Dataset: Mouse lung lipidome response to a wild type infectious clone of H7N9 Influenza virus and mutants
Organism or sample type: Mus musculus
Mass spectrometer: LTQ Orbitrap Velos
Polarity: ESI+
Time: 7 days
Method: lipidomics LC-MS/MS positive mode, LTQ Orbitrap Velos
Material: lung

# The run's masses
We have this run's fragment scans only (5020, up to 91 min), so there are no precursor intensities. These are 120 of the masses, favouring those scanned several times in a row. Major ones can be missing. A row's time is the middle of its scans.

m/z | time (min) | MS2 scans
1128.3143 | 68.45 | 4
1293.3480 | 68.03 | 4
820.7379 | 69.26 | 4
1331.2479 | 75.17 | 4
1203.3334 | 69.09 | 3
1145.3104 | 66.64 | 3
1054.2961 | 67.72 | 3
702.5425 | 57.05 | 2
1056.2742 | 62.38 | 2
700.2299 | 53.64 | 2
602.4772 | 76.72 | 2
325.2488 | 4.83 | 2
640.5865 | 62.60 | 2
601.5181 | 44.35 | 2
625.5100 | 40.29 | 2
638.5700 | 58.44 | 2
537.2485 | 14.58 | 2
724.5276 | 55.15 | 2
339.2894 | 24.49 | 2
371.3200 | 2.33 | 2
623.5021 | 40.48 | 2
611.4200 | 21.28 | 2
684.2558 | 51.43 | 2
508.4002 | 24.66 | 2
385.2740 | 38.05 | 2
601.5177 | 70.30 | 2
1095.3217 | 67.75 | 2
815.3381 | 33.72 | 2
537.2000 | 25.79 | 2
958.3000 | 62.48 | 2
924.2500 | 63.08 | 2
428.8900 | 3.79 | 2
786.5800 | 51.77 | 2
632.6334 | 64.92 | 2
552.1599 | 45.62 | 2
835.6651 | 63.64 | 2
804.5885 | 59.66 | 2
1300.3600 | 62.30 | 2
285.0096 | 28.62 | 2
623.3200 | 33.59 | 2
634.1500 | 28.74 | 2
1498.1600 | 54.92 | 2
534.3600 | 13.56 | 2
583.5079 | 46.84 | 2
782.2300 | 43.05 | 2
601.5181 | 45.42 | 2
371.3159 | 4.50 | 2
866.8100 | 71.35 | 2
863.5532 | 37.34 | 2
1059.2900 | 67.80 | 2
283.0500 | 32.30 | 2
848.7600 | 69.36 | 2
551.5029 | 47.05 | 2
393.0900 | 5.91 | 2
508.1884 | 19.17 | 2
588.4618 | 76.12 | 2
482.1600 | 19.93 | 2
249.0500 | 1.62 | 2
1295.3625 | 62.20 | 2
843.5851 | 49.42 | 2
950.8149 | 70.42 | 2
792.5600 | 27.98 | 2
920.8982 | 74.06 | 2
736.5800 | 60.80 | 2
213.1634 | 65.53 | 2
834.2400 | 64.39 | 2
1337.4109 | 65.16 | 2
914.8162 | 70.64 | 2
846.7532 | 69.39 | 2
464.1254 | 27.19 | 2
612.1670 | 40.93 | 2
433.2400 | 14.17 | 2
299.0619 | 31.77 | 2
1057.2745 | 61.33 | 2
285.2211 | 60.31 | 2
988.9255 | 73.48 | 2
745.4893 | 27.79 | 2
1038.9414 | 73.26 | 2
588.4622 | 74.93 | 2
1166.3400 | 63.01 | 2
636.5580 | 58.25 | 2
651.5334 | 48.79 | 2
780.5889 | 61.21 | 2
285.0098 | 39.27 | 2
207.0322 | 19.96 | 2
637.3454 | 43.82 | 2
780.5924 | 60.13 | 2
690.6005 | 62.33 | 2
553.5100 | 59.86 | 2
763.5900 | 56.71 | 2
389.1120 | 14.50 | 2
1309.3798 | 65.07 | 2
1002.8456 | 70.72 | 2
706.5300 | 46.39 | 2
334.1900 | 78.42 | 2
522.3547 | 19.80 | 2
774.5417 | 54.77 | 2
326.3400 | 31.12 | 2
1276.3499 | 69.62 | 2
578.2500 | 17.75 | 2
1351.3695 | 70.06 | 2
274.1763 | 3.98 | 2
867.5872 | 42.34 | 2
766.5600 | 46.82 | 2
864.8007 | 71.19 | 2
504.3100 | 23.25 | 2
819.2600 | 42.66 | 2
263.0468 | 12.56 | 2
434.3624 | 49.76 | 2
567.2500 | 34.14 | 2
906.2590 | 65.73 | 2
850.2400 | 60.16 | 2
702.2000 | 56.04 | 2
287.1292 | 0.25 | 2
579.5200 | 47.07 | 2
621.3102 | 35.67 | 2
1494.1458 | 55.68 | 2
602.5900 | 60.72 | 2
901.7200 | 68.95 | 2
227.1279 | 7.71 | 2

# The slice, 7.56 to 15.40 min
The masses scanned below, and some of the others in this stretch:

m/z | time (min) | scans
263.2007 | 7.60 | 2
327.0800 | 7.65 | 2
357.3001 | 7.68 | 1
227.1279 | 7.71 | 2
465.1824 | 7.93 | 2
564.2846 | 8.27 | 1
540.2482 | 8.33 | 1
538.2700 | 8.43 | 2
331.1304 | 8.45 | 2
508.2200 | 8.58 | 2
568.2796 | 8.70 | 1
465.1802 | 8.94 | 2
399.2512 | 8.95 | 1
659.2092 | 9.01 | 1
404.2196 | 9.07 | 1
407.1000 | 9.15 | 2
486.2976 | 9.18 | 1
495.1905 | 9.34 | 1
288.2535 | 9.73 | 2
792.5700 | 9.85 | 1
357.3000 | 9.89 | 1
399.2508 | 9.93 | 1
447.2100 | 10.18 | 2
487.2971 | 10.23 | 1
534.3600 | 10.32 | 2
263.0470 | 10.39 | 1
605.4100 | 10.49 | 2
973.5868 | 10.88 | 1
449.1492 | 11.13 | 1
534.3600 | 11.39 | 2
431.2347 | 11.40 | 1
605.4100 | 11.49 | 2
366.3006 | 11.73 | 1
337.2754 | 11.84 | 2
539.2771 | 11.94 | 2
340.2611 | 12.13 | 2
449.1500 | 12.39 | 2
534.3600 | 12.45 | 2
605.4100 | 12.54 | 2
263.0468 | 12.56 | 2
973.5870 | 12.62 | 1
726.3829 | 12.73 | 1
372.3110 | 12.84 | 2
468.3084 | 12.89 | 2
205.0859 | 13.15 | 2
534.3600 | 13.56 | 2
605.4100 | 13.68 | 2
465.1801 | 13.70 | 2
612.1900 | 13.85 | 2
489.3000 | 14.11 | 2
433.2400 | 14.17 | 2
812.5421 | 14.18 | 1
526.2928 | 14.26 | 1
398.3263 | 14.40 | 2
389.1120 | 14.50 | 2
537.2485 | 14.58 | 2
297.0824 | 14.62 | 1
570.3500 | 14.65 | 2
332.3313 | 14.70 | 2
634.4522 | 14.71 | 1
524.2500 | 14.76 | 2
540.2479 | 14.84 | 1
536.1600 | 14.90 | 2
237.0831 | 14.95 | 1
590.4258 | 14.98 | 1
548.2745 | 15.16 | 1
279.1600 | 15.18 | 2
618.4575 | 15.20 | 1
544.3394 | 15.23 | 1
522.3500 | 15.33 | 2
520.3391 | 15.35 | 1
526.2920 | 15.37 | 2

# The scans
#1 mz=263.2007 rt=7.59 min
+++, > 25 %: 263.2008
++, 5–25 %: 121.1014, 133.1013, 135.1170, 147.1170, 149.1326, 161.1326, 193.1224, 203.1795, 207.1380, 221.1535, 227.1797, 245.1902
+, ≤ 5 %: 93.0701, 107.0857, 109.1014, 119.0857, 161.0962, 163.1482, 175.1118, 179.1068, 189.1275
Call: Composition C17H27O2+; not identified further.
Annotated peaks: m/z 263.2008 C17H27O2+ (precursor) | m/z 245.1902 C17H25O+ loss of H2O | m/z 227.1797 C17H23+ loss of 2 H2O | m/z 221.1535 C14H21O2+ loss of C3H6 | m/z 207.1380 C13H19O2+ loss of C4H8 | m/z 203.1795 C15H23+ loss of C2H4O2 | m/z 193.1224 C12H17O2+ loss of C5H10 | m/z 189.1275 C13H17O+ loss of C4H10O | m/z 179.1068 C11H15O2+ loss of C6H12 | m/z 175.1118 C12H15O+ loss of C5H12O | m/z 163.1482 C12H19+ | m/z 161.1326 C12H17+ | m/z 161.0962 C11H13O+ | m/z 149.1326 C11H17+ | m/z 147.1170 C11H15+ | m/z 135.1170 C10H15+ | m/z 133.1013 C10H13+ | m/z 121.1014 C9H13+ | m/z 119.0857 C9H11+ | m/z 109.1014 C8H13+ | m/z 107.0857 C8H11+ | m/z 93.0701 C7H9+

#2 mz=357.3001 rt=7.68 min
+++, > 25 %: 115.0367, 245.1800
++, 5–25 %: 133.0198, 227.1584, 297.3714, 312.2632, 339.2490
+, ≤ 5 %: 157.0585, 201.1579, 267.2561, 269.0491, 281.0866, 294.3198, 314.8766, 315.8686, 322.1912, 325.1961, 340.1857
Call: Ion formula probably C21H41O4+. Much of the strong signal is not assigned to this ion.

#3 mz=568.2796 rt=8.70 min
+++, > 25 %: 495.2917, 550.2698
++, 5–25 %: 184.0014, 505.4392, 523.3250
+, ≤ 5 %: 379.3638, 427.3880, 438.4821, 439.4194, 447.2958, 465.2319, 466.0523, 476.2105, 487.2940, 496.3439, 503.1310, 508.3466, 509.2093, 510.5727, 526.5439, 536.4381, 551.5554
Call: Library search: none. Ranked ion formulas (unconfirmed): C32H43NO6P+ 0.18. Precursor loses H2O to 550.2698.

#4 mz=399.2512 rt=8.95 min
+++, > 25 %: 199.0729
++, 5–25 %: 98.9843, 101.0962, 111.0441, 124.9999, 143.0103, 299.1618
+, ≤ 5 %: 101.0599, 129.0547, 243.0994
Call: C18H39O7P, [M+H]+: Tri(butoxyethyl)phosphate or an isomer (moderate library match). CCCCOCCOP(=O)(OCCOCCCC)OCCOCCCC.
Annotated peaks: m/z 299.1618 C12H28O6P+ | m/z 243.0994 C8H20O6P+ | m/z 199.0729 C6H16O5P+ | m/z 143.0103 C2H8O5P+ | m/z 124.9999 C2H6O4P+ | m/z 101.0962 C6H13O+ | m/z 98.9843 H4O4P+

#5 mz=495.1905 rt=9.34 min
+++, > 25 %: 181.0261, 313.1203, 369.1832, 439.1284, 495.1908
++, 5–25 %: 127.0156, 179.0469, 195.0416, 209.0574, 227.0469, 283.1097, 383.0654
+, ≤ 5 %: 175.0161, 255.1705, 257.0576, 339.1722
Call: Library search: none. Ranked ion formulas (unconfirmed): C21H37O9P2+ 0.61. If right, neutral C21H36O9P2, [M+H]+. Assuming C21H37O9P2+: fragment formulas: 439.1284 C17H29O9P2+, 383.0654 C13H21O9P2+, 369.1832 C19H30O5P+, 313.1203 C15H22O5P+, 283.1097 C14H20O4P+, 257.0576 C11H14O5P+, 227.0469 C10H12O4P+, 209.0574 C7H14O5P+, 195.0416 C6H12O5P+, 181.0261 C5H10O5P+, 179.0469 C6H12O4P+, 127.0156 C2H8O4P+. Precursor loses C4H8 to 439.1284.

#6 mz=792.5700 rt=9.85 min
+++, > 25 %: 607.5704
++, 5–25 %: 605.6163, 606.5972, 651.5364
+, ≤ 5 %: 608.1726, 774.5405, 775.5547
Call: [M+H]+ of PS 36:0, C42H82NO10P (rule-based lipid annotation).

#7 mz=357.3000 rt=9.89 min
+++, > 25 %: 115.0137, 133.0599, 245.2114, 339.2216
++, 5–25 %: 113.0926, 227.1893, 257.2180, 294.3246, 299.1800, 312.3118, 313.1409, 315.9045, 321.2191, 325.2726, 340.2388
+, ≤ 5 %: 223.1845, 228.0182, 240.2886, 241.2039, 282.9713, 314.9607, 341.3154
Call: Ion formula probably C21H41O4+. Much of the strong signal is not assigned to this ion.

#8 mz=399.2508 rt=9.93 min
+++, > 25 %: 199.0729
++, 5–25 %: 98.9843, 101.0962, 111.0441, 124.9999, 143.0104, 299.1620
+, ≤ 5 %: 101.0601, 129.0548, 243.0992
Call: C18H39O7P, [M+H]+: Tri(butoxyethyl)phosphate or an isomer (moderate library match). CCCCOCCOP(=O)(OCCOCCCC)OCCOCCCC. Compound class: Organic acids and derivatives > Organic phosphoric acids and derivatives.
Annotated peaks: m/z 299.1620 C12H28O6P+ | m/z 243.0992 C8H20O6P+ | m/z 199.0729 C6H16O5P+ | m/z 143.0104 C2H8O5P+ | m/z 124.9999 C2H6O4P+ | m/z 101.0962 C6H13O+ | m/z 98.9843 H4O4P+

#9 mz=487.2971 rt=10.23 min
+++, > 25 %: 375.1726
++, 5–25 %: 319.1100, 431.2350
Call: Ion C29H44O4P+, likely [M+H]+ of C29H43O4P; structure open. Class: Organic phosphoric acids and derivatives.
Structure candidates for C29H43O4P [M+H]+, most likely first: CC(C)(C)c1cc2c(c(C(C)(C)C)c1)OP(=O)(O)Oc1c(cc(C(C)(C)C)cc1C(C)(C)C)C2 0.45 | CC(C)(C)c1ccc2c(C(C)(C)C)c1Cc1c(C(C)(C)C)ccc(c1C(C)(C)C)OP(=O)(O)O2 0.04 | COP1(=O)Oc2c(cc(C(C)(C)C)cc2C(C)(C)C)-c2cc(C(C)(C)C)cc(C(C)(C)C)c2O1 0.04 | CC(C)(C)c1cc2c(c(C(C)(C)C)c1)Cc1c(cc(C(C)(C)C)cc1C(C)(C)C)OP(=O)(O)O2 0.04 | not listed 0.43
Annotated peaks: m/z 431.2350 C25H36O4P+ loss of C4H8 | m/z 375.1726 C21H28O4P+ | m/z 319.1100 C17H20O4P+

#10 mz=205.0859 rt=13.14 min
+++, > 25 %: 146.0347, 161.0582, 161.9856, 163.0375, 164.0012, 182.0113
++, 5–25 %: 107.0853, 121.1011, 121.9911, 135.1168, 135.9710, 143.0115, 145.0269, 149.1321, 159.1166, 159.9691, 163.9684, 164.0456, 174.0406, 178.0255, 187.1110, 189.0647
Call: Ion formula probably C12H13O3+. This spectrum alone may not be enough to confirm it.

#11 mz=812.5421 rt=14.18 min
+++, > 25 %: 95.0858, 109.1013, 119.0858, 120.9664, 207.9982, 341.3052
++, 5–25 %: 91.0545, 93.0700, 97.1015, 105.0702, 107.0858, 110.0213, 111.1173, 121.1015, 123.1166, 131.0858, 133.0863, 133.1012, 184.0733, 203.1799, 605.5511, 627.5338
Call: C44H78NO10P, seen as [M+H]+: PS 38:4. Only the total of carbons and double bonds is known. Belongs to phosphatidylserine.
Annotated peaks: m/z 627.5338 C41H71O4+ | m/z 341.3052 C21H41O3+ | m/z 203.1799 C15H23+ | m/z 184.0733 C5H15NO4P+ | m/z 133.1012 C10H13+ | m/z 131.0858 C10H11+ | m/z 123.1166 C9H15+ | m/z 121.1015 C9H13+ | m/z 119.0858 C9H11+ | m/z 111.1173 C8H15+ | m/z 109.1013 C8H13+ | m/z 107.0858 C8H11+ | m/z 105.0702 C8H9+ | m/z 97.1015 C7H13+ | m/z 95.0858 C7H11+ | m/z 93.0700 C7H9+ | m/z 91.0545 C7H7+

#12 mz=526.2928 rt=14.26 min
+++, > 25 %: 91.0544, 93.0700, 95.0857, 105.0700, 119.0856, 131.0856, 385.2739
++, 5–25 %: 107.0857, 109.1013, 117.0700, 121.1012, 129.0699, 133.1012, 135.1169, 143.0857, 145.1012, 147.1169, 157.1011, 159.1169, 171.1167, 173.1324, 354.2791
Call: Lipid: LPE 22:6 (C27H44NO7P, [M+H]+).
Annotated peaks: m/z 385.2739 C25H37O3+ | m/z 354.2791 C24H36NO+ | m/z 173.1324 C13H17+ | m/z 171.1167 C13H15+ | m/z 159.1169 C12H15+ | m/z 157.1011 C12H13+ | m/z 147.1169 C11H15+ | m/z 145.1012 C11H13+ | m/z 143.0857 C11H11+ | m/z 135.1169 C10H15+ | m/z 133.1012 C10H13+ | m/z 131.0856 C10H11+ | m/z 129.0699 C10H9+ | m/z 121.1012 C9H13+ | m/z 119.0856 C9H11+ | m/z 117.0700 C9H9+ | m/z 109.1013 C8H13+ | m/z 107.0857 C8H11+ | m/z 105.0700 C8H9+ | m/z 95.0857 C7H11+ | m/z 93.0700 C7H9+ | m/z 91.0544 C7H7+

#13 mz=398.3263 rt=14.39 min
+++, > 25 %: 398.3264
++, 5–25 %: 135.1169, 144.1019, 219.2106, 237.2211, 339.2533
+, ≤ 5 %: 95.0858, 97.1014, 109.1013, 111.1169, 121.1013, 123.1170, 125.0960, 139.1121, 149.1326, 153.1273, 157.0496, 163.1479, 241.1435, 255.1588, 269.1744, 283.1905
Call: Composition C23H44NO4+; not identified further. Class: Fatty Acyls.
Annotated peaks: m/z 398.3264 C23H44NO4+ (precursor) | m/z 339.2533 C20H35O4+ loss of C3H9N | m/z 283.1905 C16H27O4+ | m/z 269.1744 C15H25O4+ | m/z 255.1588 C14H23O4+ | m/z 241.1435 C13H21O4+ | m/z 237.2211 C16H29O+ | m/z 219.2106 C16H27+ | m/z 163.1479 C12H19+ | m/z 157.0496 C7H9O4+ | m/z 153.1273 C10H17O+ | m/z 149.1326 C11H17+ | m/z 144.1019 C7H14NO2+ | m/z 139.1121 C9H15O+ | m/z 135.1169 C10H15+ | m/z 125.0960 C8H13O+ | m/z 123.1170 C9H15+ | m/z 121.1013 C9H13+ | m/z 111.1169 C8H15+ | m/z 109.1013 C8H13+ | m/z 97.1014 C7H13+ | m/z 95.0858 C7H11+

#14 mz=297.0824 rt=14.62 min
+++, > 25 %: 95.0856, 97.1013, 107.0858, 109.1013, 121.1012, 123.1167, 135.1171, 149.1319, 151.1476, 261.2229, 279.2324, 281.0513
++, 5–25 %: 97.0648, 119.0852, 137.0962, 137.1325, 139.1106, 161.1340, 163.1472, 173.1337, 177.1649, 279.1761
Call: Likely siloxane background ion. This scan alone may not settle the call.

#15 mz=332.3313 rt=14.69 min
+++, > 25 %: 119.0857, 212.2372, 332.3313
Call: Composition C23H42N+; not identified further. Class: Benzene and substituted derivatives.
Annotated peaks: m/z 332.3313 C23H42N+ (precursor) | m/z 212.2372 C14H30N+ | m/z 119.0857 C9H11+

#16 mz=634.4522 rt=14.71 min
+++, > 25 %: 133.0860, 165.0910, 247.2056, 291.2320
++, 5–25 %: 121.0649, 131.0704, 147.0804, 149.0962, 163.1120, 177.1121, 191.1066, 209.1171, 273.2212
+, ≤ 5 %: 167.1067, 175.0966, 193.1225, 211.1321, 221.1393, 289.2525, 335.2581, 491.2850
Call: Nonoxynol-9, CCCCCCCCCc1ccc(OCCOCCOCCOCCOCCOCCOCCOCCOCCO)cc1 or a close isomer (C33H60O10, [M+NH4]+).
Structure candidates for C33H60O10 [M+NH4]+, most likely first: Nonoxynol-9, CCCCCCCCCc1ccc(OCCOCCOCCOCCOCCOCCOCCOCCOCCO)cc1 0.26 | CCC(C)CCC(CC)c1ccc(OCCOCCOCCOCCOCCOCCOCCOCCOCCO)cc1 0.07 | CCC(C)CC(C)(CC)c1ccc(OCCOCCOCCOCCOCCOCCOCCOCCOCCO)cc1 0.06 | CCCCCCC(C)(C)c1ccc(OCCOCCOCCOCCOCCOCCOCCOCCOCCO)cc1 0.05 | not listed 0.56
Annotated peaks: m/z 335.2581 C21H35O3+ | m/z 291.2320 C19H31O2+ | m/z 273.2212 C19H29O+ | m/z 247.2056 C17H27O+ | m/z 209.1171 C12H17O3+ | m/z 191.1066 C12H15O2+ | m/z 177.1121 C8H17O4+ | m/z 165.0910 C10H13O2+ | m/z 163.1120 C11H15O+ | m/z 149.0962 C10H13O+ | m/z 147.0804 C10H11O+ | m/z 133.0860 C6H13O3+ | m/z 131.0704 C6H11O3+ | m/z 121.0649 C8H9O+

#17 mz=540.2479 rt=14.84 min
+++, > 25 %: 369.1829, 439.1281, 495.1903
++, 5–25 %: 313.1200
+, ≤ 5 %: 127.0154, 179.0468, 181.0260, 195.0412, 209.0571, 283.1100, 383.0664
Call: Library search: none. Ranked ion formulas (unconfirmed): C23H44NO9P2+ 0.34; C28H40NNaO6P+ 0.11. Precursor loses C2H7N to 495.1903.

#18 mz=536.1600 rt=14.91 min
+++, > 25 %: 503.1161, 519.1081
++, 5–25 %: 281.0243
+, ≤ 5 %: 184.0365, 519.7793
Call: Likely siloxane background ion. This scan alone may not settle the call.

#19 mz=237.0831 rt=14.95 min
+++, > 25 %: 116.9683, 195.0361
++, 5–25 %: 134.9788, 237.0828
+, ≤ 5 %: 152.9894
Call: Likely inorganic or metal-containing ion.

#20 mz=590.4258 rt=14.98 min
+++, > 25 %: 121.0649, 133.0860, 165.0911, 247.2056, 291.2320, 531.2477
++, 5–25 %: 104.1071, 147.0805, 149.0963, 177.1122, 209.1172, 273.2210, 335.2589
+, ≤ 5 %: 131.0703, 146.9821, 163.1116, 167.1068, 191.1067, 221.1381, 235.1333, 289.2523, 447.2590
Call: [M+NH4]+ of C31H56O9; a weak lead is CCCCCCCCCc1ccc(OCCOCCOCCOCCOCCOCCOCCOCCO)cc1 or something close to it. Class: Phenol ethers.
Structure candidates for C31H56O9 [M+NH4]+, most likely first: CCCCCCCCCc1ccc(OCCOCCOCCOCCOCCOCCOCCOCCO)cc1 0.24 | CCCCCCC(C)(C)c1ccc(OCCOCCOCCOCCOCCOCCOCCOCCO)cc1 0.08 | CCCCC(CCCC)c1ccc(OCCOCCOCCOCCOCCOCCOCCOCCO)cc1 0.04 | CCC(C)CCC(CC)c1ccc(OCCOCCOCCOCCOCCOCCOCCOCCO)cc1 0.04 | not listed 0.60
Annotated peaks: m/z 447.2590 C22H39O9+ | m/z 291.2320 C19H31O2+ | m/z 273.2210 C19H29O+ | m/z 247.2056 C17H27O+ | m/z 209.1172 C12H17O3+ | m/z 191.1067 C12H15O2+ | m/z 165.0911 C10H13O2+ | m/z 163.1116 C11H15O+ | m/z 149.0963 C10H13O+ | m/z 147.0805 C10H11O+ | m/z 131.0703 C6H11O3+ | m/z 121.0649 C8H9O+

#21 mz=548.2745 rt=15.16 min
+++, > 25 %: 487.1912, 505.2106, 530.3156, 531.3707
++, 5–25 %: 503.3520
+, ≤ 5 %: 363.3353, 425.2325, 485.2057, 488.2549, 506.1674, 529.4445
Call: Composition C27H44NNaO7P+; not identified further. This scan alone may not settle the call. Much of the strong signal is not assigned to this ion.

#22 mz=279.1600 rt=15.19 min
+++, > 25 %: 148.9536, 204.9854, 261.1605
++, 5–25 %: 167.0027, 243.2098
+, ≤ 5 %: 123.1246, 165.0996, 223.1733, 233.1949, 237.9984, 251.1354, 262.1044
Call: Composition C16H23O4+; not identified further. This scan alone may not settle the call. Much of the strong signal is not assigned to this ion.

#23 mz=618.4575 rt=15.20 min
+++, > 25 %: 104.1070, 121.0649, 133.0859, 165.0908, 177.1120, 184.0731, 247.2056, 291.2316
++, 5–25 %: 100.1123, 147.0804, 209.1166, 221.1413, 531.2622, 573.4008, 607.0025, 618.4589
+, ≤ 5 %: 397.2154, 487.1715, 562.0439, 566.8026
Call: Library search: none. No formula scored well. Low-mass fragments fit 133.0859 C6H13O3+, 121.0649 C8H9O+, 104.1070 C5H14NO+, 100.1123 C6H14N+.

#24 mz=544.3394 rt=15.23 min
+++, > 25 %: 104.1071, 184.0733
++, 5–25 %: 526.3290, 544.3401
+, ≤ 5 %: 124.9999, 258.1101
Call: Lipid: LPC 20:4 (C28H50NO7P, [M+H]+).
Annotated peaks: m/z 544.3401 C28H51NO7P+ (precursor) | m/z 526.3290 C28H49NO6P+ loss of H2O | m/z 184.0733 C5H15NO4P+ | m/z 104.1071 C5H14NO+

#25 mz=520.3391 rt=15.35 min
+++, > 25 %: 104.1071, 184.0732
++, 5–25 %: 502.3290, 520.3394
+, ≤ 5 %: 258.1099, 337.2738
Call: Fragments are those of a lysophosphatidylcholine. Mass fits LPC 18:2, C26H50NO7P, as [M+H]+.
Annotated peaks: m/z 520.3394 C26H51NO7P+ (precursor) | m/z 502.3290 C26H49NO6P+ loss of H2O | m/z 184.0732 C5H15NO4P+ | m/z 104.1071 C5H14NO+

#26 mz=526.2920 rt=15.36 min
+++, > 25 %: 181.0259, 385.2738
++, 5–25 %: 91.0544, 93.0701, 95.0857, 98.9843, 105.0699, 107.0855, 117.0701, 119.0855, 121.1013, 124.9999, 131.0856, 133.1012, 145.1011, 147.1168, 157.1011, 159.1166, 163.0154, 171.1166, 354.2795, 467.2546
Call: Composition C27H45NO7P+; not identified further.
Annotated peaks: m/z 467.2546 C25H40O6P+ loss of C2H5NO | m/z 385.2738 C25H37O3+ | m/z 354.2795 C24H36NO+ | m/z 181.0259 C5H10O5P+ | m/z 171.1166 C13H15+ | m/z 163.0154 C5H8O4P+ | m/z 159.1166 C12H15+ | m/z 157.1011 C12H13+ | m/z 147.1168 C11H15+ | m/z 145.1011 C11H13+ | m/z 133.1012 C10H13+ | m/z 131.0856 C10H11+ | m/z 124.9999 C2H6O4P+ | m/z 121.1013 C9H13+ | m/z 119.0855 C9H11+ | m/z 117.0701 C9H9+ | m/z 107.0855 C8H11+ | m/z 105.0699 C8H9+ | m/z 98.9843 H4O4P+ | m/z 95.0857 C7H11+ | m/z 93.0701 C7H9+ | m/z 91.0544 C7H7+

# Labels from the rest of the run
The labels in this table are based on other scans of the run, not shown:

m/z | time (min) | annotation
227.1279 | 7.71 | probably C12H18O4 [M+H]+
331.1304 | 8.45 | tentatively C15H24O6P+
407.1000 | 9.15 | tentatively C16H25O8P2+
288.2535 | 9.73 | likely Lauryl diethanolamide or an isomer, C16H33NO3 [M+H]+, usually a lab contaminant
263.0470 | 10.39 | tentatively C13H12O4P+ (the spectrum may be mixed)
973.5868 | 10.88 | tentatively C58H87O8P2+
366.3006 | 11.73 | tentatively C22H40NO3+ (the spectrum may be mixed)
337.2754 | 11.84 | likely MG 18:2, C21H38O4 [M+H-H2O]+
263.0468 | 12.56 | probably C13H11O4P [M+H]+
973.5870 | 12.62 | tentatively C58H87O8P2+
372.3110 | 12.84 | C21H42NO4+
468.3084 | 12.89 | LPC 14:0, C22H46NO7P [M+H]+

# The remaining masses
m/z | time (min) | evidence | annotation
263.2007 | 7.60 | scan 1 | C17H27O2+
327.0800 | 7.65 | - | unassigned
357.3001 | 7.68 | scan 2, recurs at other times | tentatively C21H41O4+ (the spectrum may be mixed) (perhaps background, or a peak's tail)
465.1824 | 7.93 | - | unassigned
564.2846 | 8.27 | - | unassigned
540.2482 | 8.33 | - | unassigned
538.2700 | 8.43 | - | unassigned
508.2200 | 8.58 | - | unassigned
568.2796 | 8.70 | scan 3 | unassigned
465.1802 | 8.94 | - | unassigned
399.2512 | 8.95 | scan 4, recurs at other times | tentatively Tri(butoxyethyl)phosphate or an isomer, C18H39O7P [M+H]+, usually a lab contaminant (perhaps background, or a peak's tail)
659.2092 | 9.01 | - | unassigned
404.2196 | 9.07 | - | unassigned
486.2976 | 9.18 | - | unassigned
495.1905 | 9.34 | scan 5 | unassigned
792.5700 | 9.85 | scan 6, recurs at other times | PS 36:0, C42H82NO10P [M+H]+ (perhaps background, or a peak's tail)
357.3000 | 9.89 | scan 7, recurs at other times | tentatively C21H41O4+ (the spectrum may be mixed) (perhaps background, or a peak's tail)
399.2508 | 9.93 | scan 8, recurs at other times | tentatively Tri(butoxyethyl)phosphate or an isomer, C18H39O7P [M+H]+, usually a lab contaminant (perhaps background, or a peak's tail)
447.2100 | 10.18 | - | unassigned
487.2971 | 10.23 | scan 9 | probably C29H43O4P [M+H]+
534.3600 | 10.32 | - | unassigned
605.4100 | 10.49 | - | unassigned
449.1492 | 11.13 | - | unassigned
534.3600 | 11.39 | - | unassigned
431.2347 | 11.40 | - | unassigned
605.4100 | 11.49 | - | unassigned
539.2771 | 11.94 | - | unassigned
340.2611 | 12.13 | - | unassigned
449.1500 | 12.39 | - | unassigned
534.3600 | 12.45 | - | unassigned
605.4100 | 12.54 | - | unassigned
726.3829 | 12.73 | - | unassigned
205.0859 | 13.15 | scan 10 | tentatively C12H13O3+
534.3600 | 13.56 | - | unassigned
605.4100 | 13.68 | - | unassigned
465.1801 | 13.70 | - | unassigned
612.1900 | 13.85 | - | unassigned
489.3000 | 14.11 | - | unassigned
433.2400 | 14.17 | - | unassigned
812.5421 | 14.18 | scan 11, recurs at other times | putatively PS 38:4, C44H78NO10P [M+H]+ (perhaps background, or a peak's tail)
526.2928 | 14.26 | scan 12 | LPE 22:6, C27H44NO7P [M+H]+
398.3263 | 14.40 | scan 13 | C23H44NO4+
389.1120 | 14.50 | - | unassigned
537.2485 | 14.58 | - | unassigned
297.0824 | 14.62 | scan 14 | probably a siloxane background ion
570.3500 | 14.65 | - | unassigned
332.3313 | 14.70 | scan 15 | C23H42N+
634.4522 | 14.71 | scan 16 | Nonoxynol-9 or an isomer, C33H60O10 [M+NH4]+, usually a lab contaminant
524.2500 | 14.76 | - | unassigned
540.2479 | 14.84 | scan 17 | unassigned
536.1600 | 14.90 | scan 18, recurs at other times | probably a siloxane background ion (perhaps background, or a peak's tail)
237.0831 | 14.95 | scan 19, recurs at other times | probably an inorganic or metal-containing ion (perhaps background, or a peak's tail)
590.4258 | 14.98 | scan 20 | tentatively CCCCCCCCCc1ccc(OCCOCCOCCOCCOCCOCCOCCOCCO)cc1 or an isomer, C31H56O9 [M+NH4]+, usually a lab contaminant
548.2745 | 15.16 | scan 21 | probably C27H44NNaO7P+ (the spectrum may be mixed)
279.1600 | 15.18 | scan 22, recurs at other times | probably C16H23O4+ (the spectrum may be mixed) (perhaps background, or a peak's tail)
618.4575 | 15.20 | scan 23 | unassigned
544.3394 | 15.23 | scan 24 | LPC 20:4, C28H50NO7P [M+H]+
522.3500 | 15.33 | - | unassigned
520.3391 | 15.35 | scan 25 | LPC 18:2, C26H50NO7P [M+H]+
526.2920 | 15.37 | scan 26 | C27H45NO7P+